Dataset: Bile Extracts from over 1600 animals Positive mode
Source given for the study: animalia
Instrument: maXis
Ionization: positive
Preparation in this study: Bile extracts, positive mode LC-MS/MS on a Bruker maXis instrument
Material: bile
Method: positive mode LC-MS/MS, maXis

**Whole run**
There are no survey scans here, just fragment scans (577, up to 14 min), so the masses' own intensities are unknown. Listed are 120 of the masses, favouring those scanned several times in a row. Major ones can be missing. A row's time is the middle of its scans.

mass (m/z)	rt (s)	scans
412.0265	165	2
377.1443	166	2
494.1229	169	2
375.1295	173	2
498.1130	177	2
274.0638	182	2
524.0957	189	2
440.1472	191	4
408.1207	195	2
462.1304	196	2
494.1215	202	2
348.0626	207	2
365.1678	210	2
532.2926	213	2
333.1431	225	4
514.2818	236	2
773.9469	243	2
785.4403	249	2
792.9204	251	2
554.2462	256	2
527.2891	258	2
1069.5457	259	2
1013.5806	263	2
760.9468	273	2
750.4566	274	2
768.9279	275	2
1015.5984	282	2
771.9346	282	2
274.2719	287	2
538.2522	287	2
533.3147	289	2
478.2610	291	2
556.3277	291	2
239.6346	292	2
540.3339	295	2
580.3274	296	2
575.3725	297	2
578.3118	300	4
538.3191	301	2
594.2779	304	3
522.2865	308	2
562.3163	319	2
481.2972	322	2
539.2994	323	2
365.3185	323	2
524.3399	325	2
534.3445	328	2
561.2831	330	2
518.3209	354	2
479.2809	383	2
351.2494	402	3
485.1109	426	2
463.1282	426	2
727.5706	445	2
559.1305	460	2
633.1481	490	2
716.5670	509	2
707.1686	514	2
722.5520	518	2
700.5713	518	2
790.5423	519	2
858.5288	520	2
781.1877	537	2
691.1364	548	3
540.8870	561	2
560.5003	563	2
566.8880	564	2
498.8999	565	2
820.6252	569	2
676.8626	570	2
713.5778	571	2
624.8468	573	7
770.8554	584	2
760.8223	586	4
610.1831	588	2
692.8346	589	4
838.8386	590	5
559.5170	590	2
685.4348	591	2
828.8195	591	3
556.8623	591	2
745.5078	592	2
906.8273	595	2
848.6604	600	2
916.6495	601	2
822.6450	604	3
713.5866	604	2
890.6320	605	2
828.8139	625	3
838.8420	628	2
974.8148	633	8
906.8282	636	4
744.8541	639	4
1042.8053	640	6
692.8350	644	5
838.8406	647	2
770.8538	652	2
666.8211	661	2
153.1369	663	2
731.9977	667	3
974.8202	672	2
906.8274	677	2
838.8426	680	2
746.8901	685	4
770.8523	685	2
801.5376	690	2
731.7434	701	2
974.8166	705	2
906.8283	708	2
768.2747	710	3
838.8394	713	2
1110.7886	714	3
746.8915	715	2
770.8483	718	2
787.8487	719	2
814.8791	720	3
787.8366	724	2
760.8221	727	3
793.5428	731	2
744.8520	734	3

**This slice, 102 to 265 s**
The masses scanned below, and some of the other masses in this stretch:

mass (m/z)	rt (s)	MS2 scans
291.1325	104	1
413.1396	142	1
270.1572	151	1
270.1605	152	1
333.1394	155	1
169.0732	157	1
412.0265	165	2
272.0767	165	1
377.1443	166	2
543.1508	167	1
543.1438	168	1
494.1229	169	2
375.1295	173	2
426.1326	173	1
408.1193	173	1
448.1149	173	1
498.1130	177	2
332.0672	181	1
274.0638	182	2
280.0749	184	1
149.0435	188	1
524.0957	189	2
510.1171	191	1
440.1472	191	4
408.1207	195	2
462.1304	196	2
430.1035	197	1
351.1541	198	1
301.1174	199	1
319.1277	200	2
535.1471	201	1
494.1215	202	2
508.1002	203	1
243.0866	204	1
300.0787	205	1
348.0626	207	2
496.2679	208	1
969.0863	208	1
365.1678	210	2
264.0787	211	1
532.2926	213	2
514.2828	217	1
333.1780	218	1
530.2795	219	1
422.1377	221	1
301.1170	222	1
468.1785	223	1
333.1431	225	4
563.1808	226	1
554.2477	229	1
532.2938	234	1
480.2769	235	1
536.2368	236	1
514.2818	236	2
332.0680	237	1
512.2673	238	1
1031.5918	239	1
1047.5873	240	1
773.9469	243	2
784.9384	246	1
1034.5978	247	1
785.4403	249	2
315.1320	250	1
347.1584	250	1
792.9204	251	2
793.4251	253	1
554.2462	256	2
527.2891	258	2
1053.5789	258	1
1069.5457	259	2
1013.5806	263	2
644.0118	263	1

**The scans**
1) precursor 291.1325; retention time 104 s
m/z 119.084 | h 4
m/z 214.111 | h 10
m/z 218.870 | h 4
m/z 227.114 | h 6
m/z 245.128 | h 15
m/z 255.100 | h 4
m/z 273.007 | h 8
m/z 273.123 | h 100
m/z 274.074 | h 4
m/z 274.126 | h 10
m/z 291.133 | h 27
C15H19N2O4+; most likely C15H18N2O4 as [M+H]+. No structure assigned.
Assigned peaks:
119.084 C9H11+
245.128 C14H17N2O2+ (CH2O2 lost)
273.123 C15H17N2O3+ (H2O lost)
291.133 precursor

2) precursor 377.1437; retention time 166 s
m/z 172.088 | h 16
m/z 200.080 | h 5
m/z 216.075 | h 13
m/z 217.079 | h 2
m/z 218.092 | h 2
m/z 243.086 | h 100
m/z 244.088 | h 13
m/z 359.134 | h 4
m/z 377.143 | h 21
C17H20N4O6, [M+H]+: Riboflavin or an isomer (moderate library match). OC(Cn1c2nc(=O)[nH]c(=O)c-2nc2cc(C)c(C)cc21)C(O)C(O)CO. Class: Pteridines and derivatives.
Assigned peaks:
200.080 C11H10N3O+
216.075 C11H10N3O2+
218.092 C11H12N3O2+
359.134 C17H19N4O5+ (H2O lost)
377.143 precursor

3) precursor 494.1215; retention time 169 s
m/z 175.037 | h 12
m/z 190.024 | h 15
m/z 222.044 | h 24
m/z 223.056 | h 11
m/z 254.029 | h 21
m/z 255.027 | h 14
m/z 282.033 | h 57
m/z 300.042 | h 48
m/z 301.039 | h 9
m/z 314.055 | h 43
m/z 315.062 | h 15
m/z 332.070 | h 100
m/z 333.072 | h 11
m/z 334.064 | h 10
Neutral losses: C6H10O5 to 332.070, C6H12O6 to 314.055. Candidate ion formulas, none certain: C21H24N3O9S+, score 0.09. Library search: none.

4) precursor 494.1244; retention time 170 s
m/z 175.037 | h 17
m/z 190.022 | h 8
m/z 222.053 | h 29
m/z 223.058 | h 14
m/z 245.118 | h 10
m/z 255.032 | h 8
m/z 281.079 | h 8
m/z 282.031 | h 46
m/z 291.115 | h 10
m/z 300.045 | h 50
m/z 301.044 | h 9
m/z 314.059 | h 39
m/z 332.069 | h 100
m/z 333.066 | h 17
Neutral losses: C6H10O5 to 332.069, C6H12O6 to 314.059. No confident formula. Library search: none.

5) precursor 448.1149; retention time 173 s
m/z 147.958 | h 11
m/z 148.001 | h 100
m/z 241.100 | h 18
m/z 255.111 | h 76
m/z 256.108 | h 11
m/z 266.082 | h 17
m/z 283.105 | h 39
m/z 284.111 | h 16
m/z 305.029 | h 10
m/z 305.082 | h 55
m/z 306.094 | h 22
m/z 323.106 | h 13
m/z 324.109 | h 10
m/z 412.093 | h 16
Neutral losses: 2 H2O to 412.093. Candidate ion formulas, none certain: C21H23NO8P+, score 0.34. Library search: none.

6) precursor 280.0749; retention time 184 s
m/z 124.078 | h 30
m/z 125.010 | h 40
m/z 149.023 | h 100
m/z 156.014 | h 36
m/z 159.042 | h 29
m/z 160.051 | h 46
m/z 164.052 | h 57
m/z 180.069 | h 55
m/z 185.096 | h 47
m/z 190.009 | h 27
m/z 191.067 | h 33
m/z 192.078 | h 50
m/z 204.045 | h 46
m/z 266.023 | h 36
Candidate ion formulas, none certain: C12H14N3O3S+, score 0.55. Top candidate: [M+H]+ of C12H13N3O3S. Assuming C12H14N3O3S+: fragments: 204.045 C6H10N3O3S+, 164.052 C9H10NS+, 160.051 C8H6N3O+, 149.023 C8H5O3+. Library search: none.

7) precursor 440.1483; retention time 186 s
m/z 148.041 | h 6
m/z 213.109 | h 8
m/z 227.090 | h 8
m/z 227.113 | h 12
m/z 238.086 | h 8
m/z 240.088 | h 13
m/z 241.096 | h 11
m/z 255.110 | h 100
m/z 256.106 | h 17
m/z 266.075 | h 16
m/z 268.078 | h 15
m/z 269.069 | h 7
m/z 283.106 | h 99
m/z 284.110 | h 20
Candidate ion formulas, none certain: C19H26N3O7S+, score 0.18. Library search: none.

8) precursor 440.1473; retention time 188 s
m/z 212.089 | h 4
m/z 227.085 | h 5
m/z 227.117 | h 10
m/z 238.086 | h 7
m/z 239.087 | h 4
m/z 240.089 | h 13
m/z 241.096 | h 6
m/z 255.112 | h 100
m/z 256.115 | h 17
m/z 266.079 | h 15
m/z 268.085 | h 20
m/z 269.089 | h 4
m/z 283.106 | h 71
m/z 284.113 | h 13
Candidate ion formulas, none certain: C19H26N3O7S+, score 0.15. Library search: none.

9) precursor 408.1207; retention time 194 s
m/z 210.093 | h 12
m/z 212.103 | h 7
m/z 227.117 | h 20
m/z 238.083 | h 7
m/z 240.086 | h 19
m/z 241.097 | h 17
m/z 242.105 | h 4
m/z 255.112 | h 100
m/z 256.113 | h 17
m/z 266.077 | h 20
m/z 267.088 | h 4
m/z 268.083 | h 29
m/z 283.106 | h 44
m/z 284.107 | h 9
C18H22N3O6S+; most likely C18H21N3O6S as [M+H]+. No structure assigned.
Assigned peaks:
210.093 C11H16NOS+
212.103 C9H14N3O3+
227.117 C14H15N2O+
241.097 C14H13N2O2+
255.112 C15H15N2O2+
283.106 C16H15N2O3+

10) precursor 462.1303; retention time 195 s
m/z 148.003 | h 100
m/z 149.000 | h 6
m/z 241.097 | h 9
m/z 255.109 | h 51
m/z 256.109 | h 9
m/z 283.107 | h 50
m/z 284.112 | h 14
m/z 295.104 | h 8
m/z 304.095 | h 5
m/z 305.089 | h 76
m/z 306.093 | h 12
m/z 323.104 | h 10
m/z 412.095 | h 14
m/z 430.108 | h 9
Candidate ion formulas, none certain: C21H24N3O7S+, score 0.20. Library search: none.

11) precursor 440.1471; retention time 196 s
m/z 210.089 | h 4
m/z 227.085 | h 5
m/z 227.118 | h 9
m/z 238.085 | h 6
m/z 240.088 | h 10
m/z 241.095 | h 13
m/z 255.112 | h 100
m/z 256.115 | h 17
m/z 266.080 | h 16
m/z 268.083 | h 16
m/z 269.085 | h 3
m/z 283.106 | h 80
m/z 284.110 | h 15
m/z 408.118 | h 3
Candidate ion formulas, none certain: C19H26N3O7S+, score 0.19. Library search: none.

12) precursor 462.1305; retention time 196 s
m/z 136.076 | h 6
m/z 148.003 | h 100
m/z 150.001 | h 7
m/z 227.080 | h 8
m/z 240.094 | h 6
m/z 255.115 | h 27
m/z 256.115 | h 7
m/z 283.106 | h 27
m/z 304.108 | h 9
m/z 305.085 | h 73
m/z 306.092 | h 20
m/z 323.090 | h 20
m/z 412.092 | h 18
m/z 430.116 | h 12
Candidate ion formulas, none certain: C21H24N3O7S+, score 0.23. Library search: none.

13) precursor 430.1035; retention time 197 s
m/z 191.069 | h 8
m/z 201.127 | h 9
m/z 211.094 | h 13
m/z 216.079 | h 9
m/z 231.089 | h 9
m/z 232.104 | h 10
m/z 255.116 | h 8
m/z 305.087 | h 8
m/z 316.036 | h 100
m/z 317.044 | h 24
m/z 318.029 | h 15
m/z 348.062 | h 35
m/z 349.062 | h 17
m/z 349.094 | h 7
Comes out with scan 9, and the two masses fit one molecule, C18H21N3O6S, as [M+H]+ there and [M+Na]+ here. So this ion is probably C18H21N3NaO6S+.
Assigned peaks:
191.069 C11H11O3+
201.127 C14H17O+
232.104 C10H15N3NaO2+
305.087 C16H14N2NaO3+

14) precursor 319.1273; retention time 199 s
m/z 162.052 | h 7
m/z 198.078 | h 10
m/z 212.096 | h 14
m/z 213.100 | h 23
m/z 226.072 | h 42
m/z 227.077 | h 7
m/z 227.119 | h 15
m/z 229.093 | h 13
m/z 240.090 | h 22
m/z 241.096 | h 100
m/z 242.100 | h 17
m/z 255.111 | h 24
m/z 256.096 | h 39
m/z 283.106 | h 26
C16H19N2O5+; most likely C16H18N2O5 as [M+H]+. No structure assigned.
Structure candidates for C16H18N2O5 [M+H]+, most likely first:
0.10 C=CC1=C(C)C(O)(C=C2NC(=O)C(CCC(=O)O)=C2C)NC1=O
0.08 C=CC1=C(C)C(=O)NC1(O)C=C1NC(=O)C(CCC(=O)O)=C1C
0.05 C=CC1=C(C)C(=O)NC1=CC1(O)NC(=O)C(CCC(=O)O)=C1C
0.77 none of these
Assigned peaks:
213.100 C13H13N2O+
227.119 C14H15N2O+ (C2H4O4 lost)
241.096 C14H13N2O2+ (C2H6O3 lost)
255.111 C15H15N2O2+ (CH2O2 + H2O lost)
256.096 C15H14NO3+ (CH5NO2 lost)
283.106 C16H15N2O3+ (2 H2O lost)

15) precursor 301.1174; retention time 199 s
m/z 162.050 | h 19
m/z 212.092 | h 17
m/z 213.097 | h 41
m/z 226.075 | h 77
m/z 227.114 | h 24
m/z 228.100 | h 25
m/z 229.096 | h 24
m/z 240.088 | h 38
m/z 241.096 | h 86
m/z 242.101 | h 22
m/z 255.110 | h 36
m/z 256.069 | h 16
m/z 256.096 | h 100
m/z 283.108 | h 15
Appears at about the same time as scan 14, and the two masses fit one molecule, C16H18N2O5, as [M+H]+ there and [M+H-H2O]+ here. So this ion is probably C16H17N2O4+.
Structure candidates for C16H16N2O4 [M+H]+, most likely first:
0.14 C=CC1=C(C)C(=CC2=NC(=O)C(CCC(=O)O)=C2C)NC1=O
0.04 CCc1cc(=O)n(C)c2c1C(=O)C1=C(NC(O)C=C1C)C2=O
0.82 none of these
Assigned peaks:
212.092 C10H14NO4+ (C6H3N lost)
228.100 C14H14NO2+ (C2H3NO2 lost)
229.096 C13H13N2O2+ (C3H4O2 lost)
241.096 C14H13N2O2+ (C2H4O2 lost)
255.110 C15H15N2O2+ (CH2O2 lost)
256.096 C15H14NO3+ (CH3NO lost)
283.108 C16H15N2O3+ (H2O lost)

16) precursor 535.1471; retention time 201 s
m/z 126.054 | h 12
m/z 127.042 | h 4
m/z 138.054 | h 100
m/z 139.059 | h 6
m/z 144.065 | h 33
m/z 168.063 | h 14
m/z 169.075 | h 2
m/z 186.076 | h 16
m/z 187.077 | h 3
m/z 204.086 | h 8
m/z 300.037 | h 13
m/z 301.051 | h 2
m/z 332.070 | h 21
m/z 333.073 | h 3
Ion formula probably C25H27O13+. A better scan would help confirm this.

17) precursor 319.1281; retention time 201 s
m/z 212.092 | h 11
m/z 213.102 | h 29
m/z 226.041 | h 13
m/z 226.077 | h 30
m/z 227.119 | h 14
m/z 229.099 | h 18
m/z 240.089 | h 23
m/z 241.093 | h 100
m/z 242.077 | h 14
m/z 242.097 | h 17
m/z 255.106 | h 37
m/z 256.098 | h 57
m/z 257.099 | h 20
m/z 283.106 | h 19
C16H19N2O5+; most likely C16H18N2O5 as [M+H]+. No structure assigned.
Structure candidates for C16H18N2O5 [M+H]+, most likely first:
0.09 C=CC1=C(C)C(O)(C=C2NC(=O)C(CCC(=O)O)=C2C)NC1=O
0.08 C=CC1=C(C)C(=O)NC1(O)C=C1NC(=O)C(CCC(=O)O)=C1C
0.05 C=CC1=C(C)C(=O)NC1=CC1(O)NC(=O)C(CCC(=O)O)=C1C
0.78 none of these
Assigned peaks:
212.092 C10H14NO4+
213.102 C13H13N2O+
227.119 C14H15N2O+ (C2H4O4 lost)
256.098 C15H14NO3+ (CH5NO2 lost)
283.106 C16H15N2O3+ (2 H2O lost)

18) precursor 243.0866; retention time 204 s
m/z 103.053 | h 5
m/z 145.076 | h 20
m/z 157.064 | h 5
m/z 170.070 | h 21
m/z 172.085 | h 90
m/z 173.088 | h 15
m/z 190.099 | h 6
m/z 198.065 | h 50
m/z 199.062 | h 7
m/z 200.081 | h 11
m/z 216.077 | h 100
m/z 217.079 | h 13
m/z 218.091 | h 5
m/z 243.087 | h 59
Level 2: lumichrome | C12H10N4O2 | [M+H]+ | Cc1cc2nc3[nH]c(=O)[nH]c(=O)c3nc2cc1C. (Organoheterocyclic compounds > Pteridines and derivatives).
Assigned peaks:
103.053 C8H7+
145.076 C9H9N2+ (C3H2N2O2 lost)
170.070 C10H8N3+ (C2H3NO2 lost)
172.085 C10H10N3+ (C2HNO2 lost)
198.065 C11H8N3O+ (CH3NO lost)
200.081 C11H10N3O+ (HNCO lost)
216.077 C11H10N3O2+ (HCN lost)
243.087 precursor

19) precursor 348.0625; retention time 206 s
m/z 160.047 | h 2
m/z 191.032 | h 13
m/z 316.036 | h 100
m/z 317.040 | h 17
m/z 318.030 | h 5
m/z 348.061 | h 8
Tentatively COC(=O)Nc1nc2ccc(S(=O)(=O)c3ccc(O)cc3)cc2[nH]1 (C15H13N3O5S, [M+H]+). Class: Benzimidazoles.
Structure candidates for C15H13N3O5S [M+H]+, most likely first:
0.65 COC(=O)Nc1nc2ccc(S(=O)(=O)c3ccc(O)cc3)cc2[nH]1
0.35 none of these
Assigned peaks:
191.032 C10H7O4+
316.036 C14H10N3O4S+ (CH4O lost)
348.061 precursor

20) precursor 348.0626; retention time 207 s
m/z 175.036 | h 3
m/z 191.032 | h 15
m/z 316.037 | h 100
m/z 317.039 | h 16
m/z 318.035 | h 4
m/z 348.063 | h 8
Tentatively COC(=O)Nc1nc2ccc(S(=O)(=O)c3ccc(O)cc3)cc2[nH]1 (C15H13N3O5S, [M+H]+). Class: Benzimidazoles.
Structure candidates for C15H13N3O5S [M+H]+, most likely first:
0.65 COC(=O)Nc1nc2ccc(S(=O)(=O)c3ccc(O)cc3)cc2[nH]1
0.35 none of these
Assigned peaks:
191.032 C10H7O4+
316.037 C14H10N3O4S+ (CH4O lost)
348.063 precursor

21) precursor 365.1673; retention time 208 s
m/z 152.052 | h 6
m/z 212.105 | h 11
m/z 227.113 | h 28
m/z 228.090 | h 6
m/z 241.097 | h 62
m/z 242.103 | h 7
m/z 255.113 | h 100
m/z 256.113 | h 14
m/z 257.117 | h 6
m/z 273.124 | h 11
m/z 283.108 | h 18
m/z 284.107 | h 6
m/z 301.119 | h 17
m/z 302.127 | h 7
C18H25N2O6+; most likely C18H24N2O6 as [M+H]+. No structure assigned.
Assigned peaks:
212.105 C14H14NO+
255.113 C15H15N2O2+
273.124 C15H17N2O3+ (C3H8O3 lost)
283.108 C16H15N2O3+
301.119 C16H17N2O4+

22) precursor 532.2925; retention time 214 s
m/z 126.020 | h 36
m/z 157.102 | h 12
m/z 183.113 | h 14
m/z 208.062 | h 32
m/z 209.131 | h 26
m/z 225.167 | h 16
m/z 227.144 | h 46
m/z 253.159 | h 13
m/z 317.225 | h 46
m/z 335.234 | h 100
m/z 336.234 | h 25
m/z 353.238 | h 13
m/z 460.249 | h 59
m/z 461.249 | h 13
C26H46NO8S+; most likely C26H45NO8S as [M+H]+. No structure assigned. Class: Steroids and steroid derivatives.
Structure candidates for C26H45NO8S [M+H]+, most likely first:
0.04 CC(CCC(=O)NCCS(=O)(=O)O)C1CCC2(O)C3C(O)CC4CC(O)CC(O)C4(C)C3CCC12C
0.03 CC(CCC(=O)NCCS(=O)(=O)O)C1CCC2C3C(O)C(O)C4CC(O)CCC4(C)C3CC(O)C12C (in silico)
0.03 CC(CCC(=O)NCCS(=O)(=O)O)C1CCC2C3C(O)CC4CC(O)CC(O)C4(C)C3CC(O)C12C (in silico)
0.90 none of these
Assigned peaks:
126.020 C2H8NO3S+
157.102 C12H13+
208.062 C7H14NO4S+
209.131 C16H17+
225.167 C14H25S+
317.225 C24H29+
335.234 C24H31O+
460.249 C26H38NO4S+

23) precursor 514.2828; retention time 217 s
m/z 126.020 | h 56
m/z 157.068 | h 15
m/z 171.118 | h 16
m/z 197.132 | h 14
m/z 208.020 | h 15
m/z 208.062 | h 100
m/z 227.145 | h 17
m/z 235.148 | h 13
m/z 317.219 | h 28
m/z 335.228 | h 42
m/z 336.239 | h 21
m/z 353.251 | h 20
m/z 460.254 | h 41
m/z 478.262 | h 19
Comes out with scan 22, and the two masses fit one molecule, C26H45NO8S, as [M+H]+ there and [M+H-H2O]+ here. The ion is then C26H44NO7S+.
Structure candidates for C26H43NO7S [M+H]+, most likely first:
0.10 7-oxo-taurodeoxycholate, CC(CCC(=O)NCCS(=O)(=O)O)C1CCC2C3C(=O)CC4CC(O)CCC4(C)C3CC(O)C12C
0.10 CC(CCC(=O)NCCS(=O)(=O)O)C1C(O)CC2C3C(=O)CC4CC(O)CCC4(C)C3CCC21C (in silico)
0.80 none of these
Assigned peaks:
126.020 C2H8NO3S+
157.068 C8H13OS+
171.118 C10H19S+
197.132 C15H17+
208.062 C7H14NO4S+
227.145 C13H23OS+
235.148 C18H19+
336.239 C16H34NO6+
460.254 C26H38NO4S+ (3 H2O lost)
478.262 C26H40NO5S+ (2 H2O lost)

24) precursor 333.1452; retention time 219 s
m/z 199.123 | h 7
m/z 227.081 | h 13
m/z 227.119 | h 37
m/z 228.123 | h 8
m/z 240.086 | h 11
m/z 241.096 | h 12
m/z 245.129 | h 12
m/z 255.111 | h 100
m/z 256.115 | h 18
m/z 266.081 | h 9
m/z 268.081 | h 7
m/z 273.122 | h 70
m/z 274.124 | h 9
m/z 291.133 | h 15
C17H21N2O5+; most likely C17H20N2O5 as [M+H]+. No structure assigned.
Assigned peaks:
199.123 C13H15N2+
227.081 C13H11N2O2+
227.119 C14H15N2O+
240.086 C11H14NO5+ (C6H7N lost)
241.096 C14H13N2O2+ (C3H8O3 lost)
245.129 C14H17N2O2+ (C3H4O3 lost)
255.111 C15H15N2O2+ (C2H6O3 lost)
266.081 C16H12NO3+
273.122 C15H17N2O3+ (C2H4O2 lost)
291.133 C15H19N2O4+ (C2H2O lost)

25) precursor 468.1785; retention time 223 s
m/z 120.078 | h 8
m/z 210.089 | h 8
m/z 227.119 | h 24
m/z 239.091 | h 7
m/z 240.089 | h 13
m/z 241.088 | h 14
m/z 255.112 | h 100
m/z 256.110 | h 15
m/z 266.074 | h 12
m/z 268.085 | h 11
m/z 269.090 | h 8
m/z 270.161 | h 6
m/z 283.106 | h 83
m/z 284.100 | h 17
Candidate ion formulas, none certain: C21H30N3O7S+, score 0.10. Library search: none.

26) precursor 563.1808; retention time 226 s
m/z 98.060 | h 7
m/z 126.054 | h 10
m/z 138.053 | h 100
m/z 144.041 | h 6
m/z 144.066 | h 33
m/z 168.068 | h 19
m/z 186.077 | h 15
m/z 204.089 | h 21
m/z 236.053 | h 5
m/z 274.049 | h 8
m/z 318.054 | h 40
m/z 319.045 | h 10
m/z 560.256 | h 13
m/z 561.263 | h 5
Candidate ion formulas, none certain: C21H31N4O14+, score 0.09. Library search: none.

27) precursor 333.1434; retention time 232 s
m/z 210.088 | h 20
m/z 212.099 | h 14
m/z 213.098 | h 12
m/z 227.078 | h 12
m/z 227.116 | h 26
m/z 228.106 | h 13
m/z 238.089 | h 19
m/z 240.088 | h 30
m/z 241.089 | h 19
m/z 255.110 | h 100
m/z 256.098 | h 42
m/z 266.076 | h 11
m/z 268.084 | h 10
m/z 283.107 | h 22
Ion formula probably C17H21N2O5+. This ion alone may not settle the call.
Assigned peaks:
227.116 C14H15N2O+
255.110 C15H15N2O2+ (C2H6O3 lost)
256.098 C15H14NO3+ (C2H7NO2 lost)
283.107 C16H15N2O3+

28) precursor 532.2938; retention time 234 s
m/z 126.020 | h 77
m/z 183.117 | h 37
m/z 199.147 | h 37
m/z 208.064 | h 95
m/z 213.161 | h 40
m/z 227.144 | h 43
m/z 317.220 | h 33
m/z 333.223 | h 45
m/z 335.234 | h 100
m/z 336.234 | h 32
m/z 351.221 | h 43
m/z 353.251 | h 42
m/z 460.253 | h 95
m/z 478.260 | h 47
Ion formula probably C26H46NO8S+. Class: Steroids and steroid derivatives.
Structure candidates for C26H45NO8S [M+H]+, most likely first:
0.15 CC(CCC(=O)NCCS(=O)(=O)O)C1CCC2(O)C3C(O)CC4CC(O)CC(O)C4(C)C3CCC12C
0.09 CC(CCC(=O)NCCS(=O)(=O)O)C1CCC2C3C(O)CC4C(O)C(O)CCC4(C)C3CC(O)C12C
0.06 CCC12CCC(O)CC1C(O)C(O)C1C3CCC(C(C)CCC(=O)NCCS(=O)(=O)O)C3C(O)CC12
0.70 none of these
Assigned peaks:
183.117 C14H15+
199.147 C15H19+
208.064 C7H14NO4S+
335.234 C24H31O+
351.221 C17H35O5S+
460.253 C26H38NO4S+
478.260 C26H40NO5S+ (3 H2O lost)

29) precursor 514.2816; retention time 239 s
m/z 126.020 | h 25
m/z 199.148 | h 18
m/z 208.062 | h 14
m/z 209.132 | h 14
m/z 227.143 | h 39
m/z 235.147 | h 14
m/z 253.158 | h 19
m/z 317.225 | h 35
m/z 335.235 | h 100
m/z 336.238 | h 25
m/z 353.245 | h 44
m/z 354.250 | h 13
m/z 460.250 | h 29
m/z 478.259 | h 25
Ion formula C26H44NO7S+; adduct and structure open. Class: Steroids and steroid derivatives.
Assigned peaks:
126.020 C2H8NO3S+
199.148 C15H19+
208.062 C7H14NO4S+
209.132 C16H17+
227.143 C16H19O+
235.147 C18H19+
253.158 C18H21O+
317.225 C24H29+
335.235 C24H31O+
353.245 C24H33O2+
460.250 C26H38NO4S+ (3 H2O lost)
478.259 C26H40NO5S+ (2 H2O lost)

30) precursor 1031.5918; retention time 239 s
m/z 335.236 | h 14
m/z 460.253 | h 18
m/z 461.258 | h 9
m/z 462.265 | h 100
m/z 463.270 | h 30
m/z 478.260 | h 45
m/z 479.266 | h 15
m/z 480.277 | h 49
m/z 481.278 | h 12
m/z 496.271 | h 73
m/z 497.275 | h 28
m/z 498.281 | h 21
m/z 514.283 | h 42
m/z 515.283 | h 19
Ion formula C52H91N2O14S2+; adduct and structure open. Class: Steroids and steroid derivatives.

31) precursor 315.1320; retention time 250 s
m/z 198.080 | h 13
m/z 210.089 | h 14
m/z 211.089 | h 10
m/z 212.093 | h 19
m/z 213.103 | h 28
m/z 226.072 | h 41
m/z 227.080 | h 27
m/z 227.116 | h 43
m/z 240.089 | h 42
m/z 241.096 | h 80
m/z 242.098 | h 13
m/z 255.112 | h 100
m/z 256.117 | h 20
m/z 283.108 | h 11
C17H19N2O4+; most likely C17H18N2O4 as [M+H]+. No structure assigned.
Assigned peaks:
210.089 C14H12NO+
212.093 C10H14NO4+
213.103 C13H13N2O+
227.080 C13H11N2O2+ (C4H8O2 lost)
227.116 C14H15N2O+ (C3H4O3 lost)
241.096 C14H13N2O2+ (C3H6O2 lost)
255.112 C15H15N2O2+ (C2H4O2 lost)
283.108 C16H15N2O3+ (CH4O lost)

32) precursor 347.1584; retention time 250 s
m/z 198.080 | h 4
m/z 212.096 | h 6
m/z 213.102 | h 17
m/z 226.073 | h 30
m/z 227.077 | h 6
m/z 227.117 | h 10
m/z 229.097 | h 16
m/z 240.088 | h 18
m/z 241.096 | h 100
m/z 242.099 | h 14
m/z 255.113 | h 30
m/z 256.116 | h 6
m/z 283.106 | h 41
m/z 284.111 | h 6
C18H23N2O5+; most likely C18H22N2O5 as [M+H]+. No structure assigned.
Assigned peaks:
213.102 C13H13N2O+
227.117 C14H15N2O+
229.097 C13H13N2O2+
241.096 C14H13N2O2+
255.113 C15H15N2O2+ (C3H8O3 lost)
283.106 C16H15N2O3+

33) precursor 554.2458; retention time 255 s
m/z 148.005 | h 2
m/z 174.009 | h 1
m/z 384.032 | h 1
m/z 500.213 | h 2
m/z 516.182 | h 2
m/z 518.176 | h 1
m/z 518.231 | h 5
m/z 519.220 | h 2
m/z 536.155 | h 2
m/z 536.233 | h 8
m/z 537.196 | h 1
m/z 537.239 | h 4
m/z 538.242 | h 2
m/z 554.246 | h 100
Ion formula probably C29H36N3O8+. A better scan would help confirm this.
Assigned peaks:
518.231 C29H32N3O6+ (2 H2O lost)
536.233 C29H34N3O7+ (H2O lost)
554.246 precursor

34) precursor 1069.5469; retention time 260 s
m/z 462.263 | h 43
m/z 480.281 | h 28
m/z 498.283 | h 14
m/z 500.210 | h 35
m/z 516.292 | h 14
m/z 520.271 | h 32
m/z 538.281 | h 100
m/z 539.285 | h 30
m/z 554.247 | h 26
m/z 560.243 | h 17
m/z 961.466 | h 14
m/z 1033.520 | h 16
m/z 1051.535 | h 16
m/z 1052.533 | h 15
Ion formula C52H90KN2O14S2+; adduct and structure open. This ion alone may not settle the call.

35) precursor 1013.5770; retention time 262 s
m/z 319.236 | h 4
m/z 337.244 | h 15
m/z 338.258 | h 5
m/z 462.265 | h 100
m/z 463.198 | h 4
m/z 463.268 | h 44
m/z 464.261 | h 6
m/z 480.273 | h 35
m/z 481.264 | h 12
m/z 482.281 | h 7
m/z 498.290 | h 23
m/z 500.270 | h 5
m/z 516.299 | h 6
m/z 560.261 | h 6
Ion formula probably C52H89N2O13S2+. This ion alone may not settle the call.
Assigned peaks:
319.236 C19H31N2O2+

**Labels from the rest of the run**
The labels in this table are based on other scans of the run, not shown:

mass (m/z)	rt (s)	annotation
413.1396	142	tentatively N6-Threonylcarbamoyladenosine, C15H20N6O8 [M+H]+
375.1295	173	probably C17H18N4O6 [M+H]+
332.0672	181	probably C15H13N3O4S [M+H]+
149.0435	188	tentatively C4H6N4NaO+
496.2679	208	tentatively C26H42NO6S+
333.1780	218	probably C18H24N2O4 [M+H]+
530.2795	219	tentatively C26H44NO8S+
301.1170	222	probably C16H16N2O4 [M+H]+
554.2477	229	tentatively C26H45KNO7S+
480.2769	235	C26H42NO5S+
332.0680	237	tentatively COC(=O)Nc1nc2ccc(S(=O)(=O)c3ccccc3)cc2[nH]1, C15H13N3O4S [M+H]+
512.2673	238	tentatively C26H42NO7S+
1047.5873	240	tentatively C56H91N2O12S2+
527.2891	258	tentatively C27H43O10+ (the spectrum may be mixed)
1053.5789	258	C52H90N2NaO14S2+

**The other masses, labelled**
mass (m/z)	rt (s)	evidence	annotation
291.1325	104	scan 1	probably C15H18N2O4 [M+H]+
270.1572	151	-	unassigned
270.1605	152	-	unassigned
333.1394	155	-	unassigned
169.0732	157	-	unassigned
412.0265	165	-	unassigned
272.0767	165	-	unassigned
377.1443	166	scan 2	tentatively Riboflavin or an isomer, C17H20N4O6 [M+H]+
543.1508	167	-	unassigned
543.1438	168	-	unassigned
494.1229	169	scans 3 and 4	unassigned
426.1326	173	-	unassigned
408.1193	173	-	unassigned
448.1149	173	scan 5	unassigned
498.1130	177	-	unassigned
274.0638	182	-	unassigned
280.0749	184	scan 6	unassigned
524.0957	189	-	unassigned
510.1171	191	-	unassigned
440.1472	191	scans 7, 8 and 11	unassigned
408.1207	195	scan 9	probably C18H21N3O6S [M+H]+
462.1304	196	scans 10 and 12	unassigned
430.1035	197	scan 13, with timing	probably [M+Na]+ of the molecule that gives 408.1207 (C18H21N3O6S)
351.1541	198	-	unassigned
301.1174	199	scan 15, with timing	probably [M+H-H2O]+ of the molecule that gives 319.1277 (C16H18N2O5)
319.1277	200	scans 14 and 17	probably C16H18N2O5 [M+H]+
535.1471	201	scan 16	tentatively C25H27O13+
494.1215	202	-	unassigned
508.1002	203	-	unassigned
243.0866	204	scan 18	putatively lumichrome, C12H10N4O2 [M+H]+
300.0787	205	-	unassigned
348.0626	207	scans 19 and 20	tentatively COC(=O)Nc1nc2ccc(S(=O)(=O)c3ccc(O)cc3)cc2[nH]1, C15H13N3O5S [M+H]+
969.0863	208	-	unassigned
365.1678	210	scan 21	probably C18H24N2O6 [M+H]+
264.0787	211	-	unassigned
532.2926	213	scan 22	probably C26H45NO8S [M+H]+
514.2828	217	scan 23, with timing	probably [M+H-H2O]+ of the molecule that gives 532.2926 (C26H45NO8S)
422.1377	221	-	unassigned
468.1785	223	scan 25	unassigned
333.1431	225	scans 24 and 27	probably C17H20N2O5 [M+H]+
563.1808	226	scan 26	unassigned
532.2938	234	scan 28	tentatively C26H46NO8S+
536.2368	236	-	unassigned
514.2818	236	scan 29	C26H44NO7S+
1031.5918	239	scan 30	C52H91N2O14S2+
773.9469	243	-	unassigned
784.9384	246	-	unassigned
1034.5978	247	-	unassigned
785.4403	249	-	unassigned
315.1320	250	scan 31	probably C17H18N2O4 [M+H]+
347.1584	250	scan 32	probably C18H22N2O5 [M+H]+
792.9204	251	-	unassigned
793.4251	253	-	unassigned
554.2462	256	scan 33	tentatively C29H36N3O8+
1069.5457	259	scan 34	probably C52H90KN2O14S2+
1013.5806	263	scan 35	tentatively C52H89N2O13S2+
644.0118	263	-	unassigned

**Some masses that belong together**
- At 195 s, 2 masses probably come from one molecule, C18H21N3O6S: 408.1207 [M+H]+ and 430.1035 [M+Na]+.
- At 200 s, 2 masses probably come from one molecule, C16H18N2O5: 319.1277 [M+H]+ and 301.1174 [M+H-H2O]+.
- At 213 s, 2 masses probably come from one molecule, C26H45NO8S: 532.2926 [M+H]+ and 514.2828 [M+H-H2O]+.